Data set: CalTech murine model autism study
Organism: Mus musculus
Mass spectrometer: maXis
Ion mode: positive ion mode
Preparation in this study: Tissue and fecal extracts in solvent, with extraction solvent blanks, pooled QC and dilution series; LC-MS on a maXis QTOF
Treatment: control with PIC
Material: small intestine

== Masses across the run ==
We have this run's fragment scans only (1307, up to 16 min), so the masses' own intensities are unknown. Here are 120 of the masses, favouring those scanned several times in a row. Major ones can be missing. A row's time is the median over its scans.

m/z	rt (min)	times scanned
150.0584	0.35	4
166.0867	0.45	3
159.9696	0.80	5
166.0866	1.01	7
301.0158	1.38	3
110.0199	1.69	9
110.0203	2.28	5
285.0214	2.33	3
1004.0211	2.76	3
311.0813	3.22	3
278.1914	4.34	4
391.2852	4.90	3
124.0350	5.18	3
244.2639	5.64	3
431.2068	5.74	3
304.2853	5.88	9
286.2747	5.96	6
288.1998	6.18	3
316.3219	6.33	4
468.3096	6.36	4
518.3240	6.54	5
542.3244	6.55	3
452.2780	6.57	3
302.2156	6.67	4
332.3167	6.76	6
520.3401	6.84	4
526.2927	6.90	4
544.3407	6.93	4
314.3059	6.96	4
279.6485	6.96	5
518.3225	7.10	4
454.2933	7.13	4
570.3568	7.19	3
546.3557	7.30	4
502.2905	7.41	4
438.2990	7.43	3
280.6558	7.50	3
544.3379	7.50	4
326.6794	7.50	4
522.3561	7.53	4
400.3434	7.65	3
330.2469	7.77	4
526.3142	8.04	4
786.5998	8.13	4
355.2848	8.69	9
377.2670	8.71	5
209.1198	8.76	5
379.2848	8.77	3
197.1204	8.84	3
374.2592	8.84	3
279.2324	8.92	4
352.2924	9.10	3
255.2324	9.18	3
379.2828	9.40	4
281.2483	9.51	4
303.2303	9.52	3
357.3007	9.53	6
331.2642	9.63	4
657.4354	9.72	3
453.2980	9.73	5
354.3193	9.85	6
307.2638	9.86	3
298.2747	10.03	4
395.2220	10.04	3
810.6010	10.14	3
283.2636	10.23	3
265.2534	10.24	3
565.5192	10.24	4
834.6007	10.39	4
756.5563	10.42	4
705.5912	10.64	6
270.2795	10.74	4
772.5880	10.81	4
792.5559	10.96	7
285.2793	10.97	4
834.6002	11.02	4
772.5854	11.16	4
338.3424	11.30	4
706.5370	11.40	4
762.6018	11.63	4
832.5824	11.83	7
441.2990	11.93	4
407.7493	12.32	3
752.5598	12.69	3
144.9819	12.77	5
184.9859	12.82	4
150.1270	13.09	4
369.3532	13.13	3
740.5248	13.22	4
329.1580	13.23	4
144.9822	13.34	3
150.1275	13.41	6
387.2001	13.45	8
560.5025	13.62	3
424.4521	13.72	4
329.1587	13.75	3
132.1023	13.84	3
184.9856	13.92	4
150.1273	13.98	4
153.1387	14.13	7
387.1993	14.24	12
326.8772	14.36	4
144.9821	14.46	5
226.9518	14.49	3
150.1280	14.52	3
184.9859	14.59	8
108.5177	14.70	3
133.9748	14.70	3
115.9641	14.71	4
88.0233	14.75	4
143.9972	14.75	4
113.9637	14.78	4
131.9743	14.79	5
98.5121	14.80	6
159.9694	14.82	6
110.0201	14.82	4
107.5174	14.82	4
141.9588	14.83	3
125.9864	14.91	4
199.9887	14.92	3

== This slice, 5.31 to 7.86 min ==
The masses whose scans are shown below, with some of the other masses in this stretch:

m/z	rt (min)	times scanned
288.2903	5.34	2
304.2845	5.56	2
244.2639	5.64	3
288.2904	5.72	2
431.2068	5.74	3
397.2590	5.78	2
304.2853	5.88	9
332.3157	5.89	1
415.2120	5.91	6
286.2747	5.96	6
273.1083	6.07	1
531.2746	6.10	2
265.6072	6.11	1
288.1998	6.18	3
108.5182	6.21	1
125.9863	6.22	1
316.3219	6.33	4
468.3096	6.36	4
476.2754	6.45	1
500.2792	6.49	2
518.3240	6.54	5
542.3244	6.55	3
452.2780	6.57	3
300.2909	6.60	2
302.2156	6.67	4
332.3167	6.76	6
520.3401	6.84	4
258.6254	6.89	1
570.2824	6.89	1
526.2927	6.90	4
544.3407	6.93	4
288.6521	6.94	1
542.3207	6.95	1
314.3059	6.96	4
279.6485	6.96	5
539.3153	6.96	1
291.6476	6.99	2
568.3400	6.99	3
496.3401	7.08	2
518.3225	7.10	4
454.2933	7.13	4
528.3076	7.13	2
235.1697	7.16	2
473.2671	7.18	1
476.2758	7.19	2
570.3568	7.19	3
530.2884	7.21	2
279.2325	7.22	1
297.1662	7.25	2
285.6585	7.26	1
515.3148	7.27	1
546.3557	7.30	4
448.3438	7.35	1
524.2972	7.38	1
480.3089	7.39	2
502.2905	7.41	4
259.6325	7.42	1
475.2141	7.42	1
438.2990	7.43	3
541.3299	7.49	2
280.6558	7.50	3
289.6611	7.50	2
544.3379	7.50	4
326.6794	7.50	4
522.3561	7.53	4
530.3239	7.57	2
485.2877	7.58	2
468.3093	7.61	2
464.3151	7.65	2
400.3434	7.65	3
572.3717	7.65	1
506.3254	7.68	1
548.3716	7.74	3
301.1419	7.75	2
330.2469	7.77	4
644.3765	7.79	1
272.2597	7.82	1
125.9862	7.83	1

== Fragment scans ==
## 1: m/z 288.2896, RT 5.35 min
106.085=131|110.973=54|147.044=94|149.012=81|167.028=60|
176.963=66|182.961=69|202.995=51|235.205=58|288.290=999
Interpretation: Composition C17H38NO2+; not identified further. This scan alone may not settle the call.

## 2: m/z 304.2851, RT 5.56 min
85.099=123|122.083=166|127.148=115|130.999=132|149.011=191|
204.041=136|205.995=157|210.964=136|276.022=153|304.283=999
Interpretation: Ion formula probably C17H38NO3+. This scan alone may not settle the call.

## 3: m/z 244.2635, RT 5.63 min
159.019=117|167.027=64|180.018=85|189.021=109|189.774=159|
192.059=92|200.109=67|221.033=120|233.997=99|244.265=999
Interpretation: Ion formula probably C15H34NO+.

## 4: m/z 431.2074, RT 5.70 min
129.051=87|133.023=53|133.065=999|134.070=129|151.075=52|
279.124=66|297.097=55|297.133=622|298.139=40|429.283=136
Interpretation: Ion formula probably C24H31O7+. This scan alone may not settle the call.
Annotated peaks: m/z 297.133 C15H21O6+; m/z 297.097 C14H17O7+; m/z 151.075 C9H11O2+; m/z 133.065 C9H9O+

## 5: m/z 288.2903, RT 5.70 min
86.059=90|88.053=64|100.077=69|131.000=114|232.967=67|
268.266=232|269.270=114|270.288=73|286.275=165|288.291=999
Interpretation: Ion formula probably C17H38NO2+.

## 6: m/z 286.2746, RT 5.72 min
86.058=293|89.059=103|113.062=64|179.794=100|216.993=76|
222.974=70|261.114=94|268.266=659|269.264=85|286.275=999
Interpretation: Ion formula probably C17H36NO2+.

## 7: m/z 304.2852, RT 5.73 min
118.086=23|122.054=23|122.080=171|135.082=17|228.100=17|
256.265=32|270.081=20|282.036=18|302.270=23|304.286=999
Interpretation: Ion formula probably C17H38NO3+.

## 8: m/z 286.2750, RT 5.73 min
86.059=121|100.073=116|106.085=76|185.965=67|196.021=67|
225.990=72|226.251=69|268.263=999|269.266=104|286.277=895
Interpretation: Tentative formulas, best first: C17H36NO2+ 0.26. Mass differences fit H2O to 268.263.

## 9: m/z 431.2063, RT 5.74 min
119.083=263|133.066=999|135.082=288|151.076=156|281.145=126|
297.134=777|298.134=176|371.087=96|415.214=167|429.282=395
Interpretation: Ion formula probably C24H31O7+.
Annotated peaks: m/z 298.134 C22H18O+•; m/z 297.134 C15H21O6+; m/z 151.076 C9H11O2+; m/z 133.066 C9H9O+

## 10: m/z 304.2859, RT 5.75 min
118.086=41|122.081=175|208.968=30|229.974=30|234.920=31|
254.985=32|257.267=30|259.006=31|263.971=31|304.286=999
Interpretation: Ion formula probably C17H38NO3+. This scan alone may not settle the call.

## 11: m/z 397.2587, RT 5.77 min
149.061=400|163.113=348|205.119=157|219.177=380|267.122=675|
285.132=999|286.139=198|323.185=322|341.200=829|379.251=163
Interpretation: [M+H]+ of C22H36O6, probably CC(C)(C)c1cc(CCC(=O)OCC(CO)(CO)CO)cc(C(C)(C)C)c1O. This scan alone may not settle the call.
Annotated peaks: m/z 323.185 C18H27O5+ loss of C4H10O; m/z 285.132 C14H21O6+; m/z 267.122 C14H19O5+; m/z 149.061 C9H9O2+
Chance of each structure for C22H36O6 [M+H]+: CC(C)(C)c1cc(CCC(=O)OCC(CO)(CO)CO)cc(C(C)(C)C)c1O, p=72%; none of these, p=28%

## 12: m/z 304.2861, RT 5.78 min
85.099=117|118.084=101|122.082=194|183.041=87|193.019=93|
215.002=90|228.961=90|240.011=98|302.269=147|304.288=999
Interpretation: Small ions: 122.082 C4H12NO3+.

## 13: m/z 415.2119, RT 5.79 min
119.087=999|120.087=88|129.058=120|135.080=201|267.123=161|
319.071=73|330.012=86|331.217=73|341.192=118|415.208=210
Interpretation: Composition C24H31O6+; not identified further. Some main peaks are unassigned, so the spectrum may be mixed.

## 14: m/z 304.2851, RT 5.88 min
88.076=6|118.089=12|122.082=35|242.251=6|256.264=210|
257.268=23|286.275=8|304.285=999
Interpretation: Tentatively N,N-bis(2-hydroxyethyl)tridecan-1-amine oxide, CCCCCCCCCCCCC[N+]([O-])(CCO)CCO or a related isomer (C17H37NO3, [M+H]+). Likely class: Organonitrogen compounds.
Annotated peaks: m/z 304.285 C17H38NO3+ (precursor); m/z 256.264 C16H34NO+ loss of CH4O2
Chance of each structure for C17H37NO3 [M+H]+: N,N-bis(2-hydroxyethyl)tridecan-1-amine oxide, CCCCCCCCCCCCC[N+]([O-])(CCO)CCO, p=40%; none of these, p=60%

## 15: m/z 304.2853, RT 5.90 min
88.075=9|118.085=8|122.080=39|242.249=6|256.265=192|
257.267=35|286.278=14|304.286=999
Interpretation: Tentatively N,N-bis(2-hydroxyethyl)tridecan-1-amine oxide, CCCCCCCCCCCCC[N+]([O-])(CCO)CCO or a related isomer (C17H37NO3, [M+H]+). Likely class: Organonitrogen compounds.
Annotated peaks: m/z 304.286 C17H38NO3+ (precursor); m/z 256.265 C16H34NO+ loss of CH4O2; m/z 122.080 C4H12NO3+; m/z 88.075 C4H10NO+
Chance of each structure for C17H37NO3 [M+H]+: N,N-bis(2-hydroxyethyl)tridecan-1-amine oxide, CCCCCCCCCCCCC[N+]([O-])(CCO)CCO, p=40%; none of these, p=60%

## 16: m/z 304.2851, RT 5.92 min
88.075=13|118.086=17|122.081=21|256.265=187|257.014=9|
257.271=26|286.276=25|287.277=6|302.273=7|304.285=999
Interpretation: Ion formula probably C17H38NO3+. This scan alone may not settle the call.

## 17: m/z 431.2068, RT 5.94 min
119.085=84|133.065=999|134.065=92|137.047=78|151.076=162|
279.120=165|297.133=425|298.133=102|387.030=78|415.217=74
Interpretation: Ion formula probably C24H31O7+.
Annotated peaks: m/z 297.133 C15H21O6+; m/z 151.076 C9H11O2+; m/z 133.065 C9H9O+; m/z 119.085 C9H11+

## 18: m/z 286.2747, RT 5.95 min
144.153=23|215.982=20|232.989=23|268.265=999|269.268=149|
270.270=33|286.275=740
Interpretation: Composition C17H36NO2+; not identified further. This scan alone may not settle the call.

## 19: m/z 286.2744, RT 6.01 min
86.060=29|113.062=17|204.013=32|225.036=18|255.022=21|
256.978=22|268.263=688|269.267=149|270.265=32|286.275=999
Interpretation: C17H36NO2+; most likely C17H35NO2 as [M+H]+. No structure assigned. This scan alone may not settle the call.
Annotated peaks: m/z 286.275 C17H36NO2+ (precursor); m/z 268.263 C17H34NO+ loss of H2O; m/z 86.060 C4H8NO+

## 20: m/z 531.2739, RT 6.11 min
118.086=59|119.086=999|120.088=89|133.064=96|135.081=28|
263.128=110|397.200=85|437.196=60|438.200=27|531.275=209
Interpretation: Small ions: 119.086 C9H11+, 118.086 C5H12NO2+.

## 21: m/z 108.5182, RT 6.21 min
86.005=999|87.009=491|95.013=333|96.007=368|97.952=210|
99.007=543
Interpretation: Unknown.

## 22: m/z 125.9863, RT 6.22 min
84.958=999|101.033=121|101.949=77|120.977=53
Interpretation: Reads as inorganic or metal-containing ion.

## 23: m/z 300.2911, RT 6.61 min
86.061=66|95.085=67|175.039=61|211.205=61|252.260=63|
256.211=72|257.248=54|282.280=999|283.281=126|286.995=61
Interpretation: C18H38NO2+; most likely C18H37NO2 as [M+H]+. No structure assigned.
Annotated peaks: m/z 282.280 C18H36NO+ loss of H2O; m/z 257.248 C16H33O2+ loss of C2H5N; m/z 211.205 C14H27O+ loss of C4H11NO; m/z 95.085 C7H11+

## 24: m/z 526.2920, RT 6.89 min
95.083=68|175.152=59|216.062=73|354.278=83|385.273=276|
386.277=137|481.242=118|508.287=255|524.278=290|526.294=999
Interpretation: Composition C27H45NO7P+; not identified further. This scan alone may not settle the call.

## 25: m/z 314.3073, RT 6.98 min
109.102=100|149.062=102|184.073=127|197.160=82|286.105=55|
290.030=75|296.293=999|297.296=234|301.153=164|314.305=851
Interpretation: Ion formula probably C19H40NO2+. This scan alone may not settle the call.

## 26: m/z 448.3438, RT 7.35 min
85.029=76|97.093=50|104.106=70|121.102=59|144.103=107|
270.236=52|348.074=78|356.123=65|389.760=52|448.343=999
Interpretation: Composition C27H46NO4+; not identified further. This scan alone may not settle the call.

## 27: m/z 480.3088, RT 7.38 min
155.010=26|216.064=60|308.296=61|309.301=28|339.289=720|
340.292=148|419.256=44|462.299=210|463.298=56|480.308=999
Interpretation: LPE 18:1, C23H46NO7P, [M+H]+; lysophosphatidylethanolamine by its class-specific fragments.
Annotated peaks: m/z 480.308 C23H47NO7P+ (precursor); m/z 462.299 C23H45NO6P+ loss of H2O; m/z 419.256 C21H40O6P+ loss of C2H7NO; m/z 339.289 C21H39O3+; m/z 308.296 C20H38NO+; m/z 216.064 C5H15NO6P+

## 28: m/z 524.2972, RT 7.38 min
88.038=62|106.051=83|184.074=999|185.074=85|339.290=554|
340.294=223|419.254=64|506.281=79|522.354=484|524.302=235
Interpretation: Likely the lipid LPS 18:1 (C24H46NO9P, [M+H]+). This scan alone may not settle the call.
Annotated peaks: m/z 524.302 C24H47NO9P+ (precursor); m/z 419.254 C21H40O6P+; m/z 339.290 C21H39O3+; m/z 184.074 C5H15NO4P+

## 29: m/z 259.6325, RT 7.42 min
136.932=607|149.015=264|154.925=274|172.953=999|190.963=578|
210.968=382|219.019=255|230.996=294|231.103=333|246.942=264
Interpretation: Reads as inorganic or metal-containing ion.

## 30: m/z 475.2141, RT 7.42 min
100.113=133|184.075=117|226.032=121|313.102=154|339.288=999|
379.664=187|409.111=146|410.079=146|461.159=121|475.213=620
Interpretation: Small ions: 100.113 C6H14N+.

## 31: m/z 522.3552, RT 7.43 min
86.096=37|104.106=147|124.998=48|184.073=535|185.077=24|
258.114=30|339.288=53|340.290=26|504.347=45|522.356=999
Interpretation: Fragments are those of a lysophosphatidylcholine. Mass fits LPC 18:1, C26H52NO7P, as [M+H]+. Double-bond position and branching are not determined.
Annotated peaks: m/z 522.356 C26H53NO7P+ (precursor); m/z 504.347 C26H51NO6P+ loss of H2O; m/z 339.288 C21H39O3+; m/z 184.073 C5H15NO4P+; m/z 104.106 C5H14NO+; m/z 86.096 C5H12N+

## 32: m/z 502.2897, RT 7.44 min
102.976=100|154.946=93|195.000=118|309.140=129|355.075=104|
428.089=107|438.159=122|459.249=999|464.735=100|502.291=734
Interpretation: Appears at about the same time as scan 27, and the two masses fit one molecule, C23H46NO7P, as [M+H]+ there and [M+Na]+ here. Tentatively the lipid LPE 18:1 (C23H46NO7P, [M+Na]+).
Annotated peaks: m/z 502.291 C23H46NNaO7P+ (precursor); m/z 459.249 C21H41NaO7P+ loss of C2H5N

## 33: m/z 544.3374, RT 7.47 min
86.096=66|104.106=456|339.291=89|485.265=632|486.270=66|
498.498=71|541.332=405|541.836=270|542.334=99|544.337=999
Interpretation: Elutes with scan 31, and the two masses fit one molecule, C26H52NO7P, as [M+H]+ there and [M+Na]+ here. The ion is then C26H52NNaO7P+.
Annotated peaks: m/z 544.337 C26H52NNaO7P+ (precursor); m/z 485.265 C23H43NaO7P+ loss of C3H9N; m/z 339.291 C21H39O3+; m/z 104.106 C5H14NO+; m/z 86.096 C5H12N+

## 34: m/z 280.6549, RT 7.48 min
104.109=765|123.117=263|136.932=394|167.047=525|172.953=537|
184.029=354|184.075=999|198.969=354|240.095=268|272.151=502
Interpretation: Reads as inorganic or metal-containing ion. This scan alone may not settle the call.

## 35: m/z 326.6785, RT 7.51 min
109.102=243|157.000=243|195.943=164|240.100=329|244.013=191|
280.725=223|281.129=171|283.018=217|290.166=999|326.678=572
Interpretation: Small ions: 109.102 C8H13+.

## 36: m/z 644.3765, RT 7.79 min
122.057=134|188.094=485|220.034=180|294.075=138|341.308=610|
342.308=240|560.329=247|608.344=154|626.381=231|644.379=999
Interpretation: Ion formula probably C29H59NO12P+.

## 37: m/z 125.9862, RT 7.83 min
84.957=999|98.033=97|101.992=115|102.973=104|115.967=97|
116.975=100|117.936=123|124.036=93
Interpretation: Reads as inorganic or metal-containing ion. This scan alone may not settle the call.

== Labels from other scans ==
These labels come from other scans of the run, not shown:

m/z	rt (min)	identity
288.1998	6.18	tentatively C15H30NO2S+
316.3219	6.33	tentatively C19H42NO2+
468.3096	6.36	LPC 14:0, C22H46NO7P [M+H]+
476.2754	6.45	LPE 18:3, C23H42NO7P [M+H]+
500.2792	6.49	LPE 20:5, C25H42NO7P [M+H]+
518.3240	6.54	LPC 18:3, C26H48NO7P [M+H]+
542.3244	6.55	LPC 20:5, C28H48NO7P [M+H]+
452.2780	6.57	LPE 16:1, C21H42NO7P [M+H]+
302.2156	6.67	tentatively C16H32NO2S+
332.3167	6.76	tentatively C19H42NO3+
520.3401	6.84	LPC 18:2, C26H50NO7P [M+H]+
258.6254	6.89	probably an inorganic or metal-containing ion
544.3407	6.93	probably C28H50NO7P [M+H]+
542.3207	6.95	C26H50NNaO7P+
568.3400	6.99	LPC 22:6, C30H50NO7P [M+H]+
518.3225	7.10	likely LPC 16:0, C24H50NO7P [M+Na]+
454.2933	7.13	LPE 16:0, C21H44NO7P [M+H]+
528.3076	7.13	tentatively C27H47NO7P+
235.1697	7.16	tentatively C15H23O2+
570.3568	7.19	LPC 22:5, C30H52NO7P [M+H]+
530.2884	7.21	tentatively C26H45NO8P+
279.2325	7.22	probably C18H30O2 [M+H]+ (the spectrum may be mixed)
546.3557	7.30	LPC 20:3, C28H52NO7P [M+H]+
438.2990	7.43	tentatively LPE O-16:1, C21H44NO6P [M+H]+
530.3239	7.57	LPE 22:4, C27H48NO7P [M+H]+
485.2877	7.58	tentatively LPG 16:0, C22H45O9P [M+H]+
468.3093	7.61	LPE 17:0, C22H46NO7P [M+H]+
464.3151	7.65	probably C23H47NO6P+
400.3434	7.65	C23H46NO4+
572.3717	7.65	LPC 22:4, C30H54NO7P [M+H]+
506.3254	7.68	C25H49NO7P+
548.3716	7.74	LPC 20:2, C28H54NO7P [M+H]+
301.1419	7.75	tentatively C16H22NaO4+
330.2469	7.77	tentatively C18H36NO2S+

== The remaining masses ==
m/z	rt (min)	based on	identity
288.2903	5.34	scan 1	probably C17H38NO2+
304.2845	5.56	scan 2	tentatively C17H38NO3+
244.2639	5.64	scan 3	tentatively C15H34NO+
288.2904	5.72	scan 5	tentatively C17H38NO2+
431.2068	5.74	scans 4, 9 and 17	tentatively C24H31O7+
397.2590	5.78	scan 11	likely CC(C)(C)c1cc(CCC(=O)OCC(CO)(CO)CO)cc(C(C)(C)C)c1O, C22H36O6 [M+H]+, usually a lab contaminant
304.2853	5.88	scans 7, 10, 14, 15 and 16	tentatively N,N-bis(2-hydroxyethyl)tridecan-1-amine oxide or an isomer, C17H37NO3 [M+H]+, usually a lab contaminant
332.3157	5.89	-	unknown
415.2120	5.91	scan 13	probably C24H31O6+ (the spectrum may be mixed)
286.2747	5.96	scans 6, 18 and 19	probably C17H35NO2 [M+H]+
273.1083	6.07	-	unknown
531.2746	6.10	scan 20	unknown
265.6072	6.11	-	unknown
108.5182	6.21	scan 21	unknown
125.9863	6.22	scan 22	probably an inorganic or metal-containing ion
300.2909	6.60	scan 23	probably C18H37NO2 [M+H]+
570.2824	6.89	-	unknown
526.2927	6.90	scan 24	probably C27H45NO7P+
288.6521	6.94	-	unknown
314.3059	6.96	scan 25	tentatively C19H40NO2+
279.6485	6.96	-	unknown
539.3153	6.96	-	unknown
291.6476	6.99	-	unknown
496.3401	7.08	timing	probably [M+H]+ of the molecule that gives 518.3225 (likely LPC 16:0)
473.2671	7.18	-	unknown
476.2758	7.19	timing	probably [M+Na]+ of the molecule that gives 454.2933 (LPE 16:0)
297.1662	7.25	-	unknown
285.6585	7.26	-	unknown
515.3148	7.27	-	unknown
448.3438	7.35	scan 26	probably C27H46NO4+
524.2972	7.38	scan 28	likely LPS 18:1, C24H46NO9P [M+H]+
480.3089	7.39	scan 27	LPE 18:1, C23H46NO7P [M+H]+
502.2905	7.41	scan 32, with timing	probably [M+Na]+ of the molecule that gives 480.3089 (LPE 18:1)
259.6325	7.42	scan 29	probably an inorganic or metal-containing ion
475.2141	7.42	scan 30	unknown
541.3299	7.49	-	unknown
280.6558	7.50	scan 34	probably an inorganic or metal-containing ion
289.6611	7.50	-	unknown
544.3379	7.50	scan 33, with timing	probably [M+Na]+ of the molecule that gives 522.3561 (LPC 18:1)
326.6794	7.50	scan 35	unknown
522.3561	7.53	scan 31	LPC 18:1, C26H52NO7P [M+H]+
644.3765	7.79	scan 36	tentatively C29H59NO12P+
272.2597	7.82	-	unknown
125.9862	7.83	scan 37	probably an inorganic or metal-containing ion

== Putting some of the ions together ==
- At 7.10 min, 2 masses probably come from one molecule, likely LPC 16:0 (C24H50NO7P): 518.3225 [M+Na]+ and 496.3401 [M+H]+.
- At 7.13 min, 2 masses probably come from one molecule, LPE 16:0 (C21H44NO7P): 454.2933 [M+H]+ and 476.2758 [M+Na]+.
- At 7.39 min, 2 masses probably come from one molecule, LPE 18:1 (C23H46NO7P): 480.3089 [M+H]+ and 502.2905 [M+Na]+.
- At 7.53 min, 2 masses probably come from one molecule, LPC 18:1 (C26H52NO7P): 522.3561 [M+H]+ and 544.3379 [M+Na]+.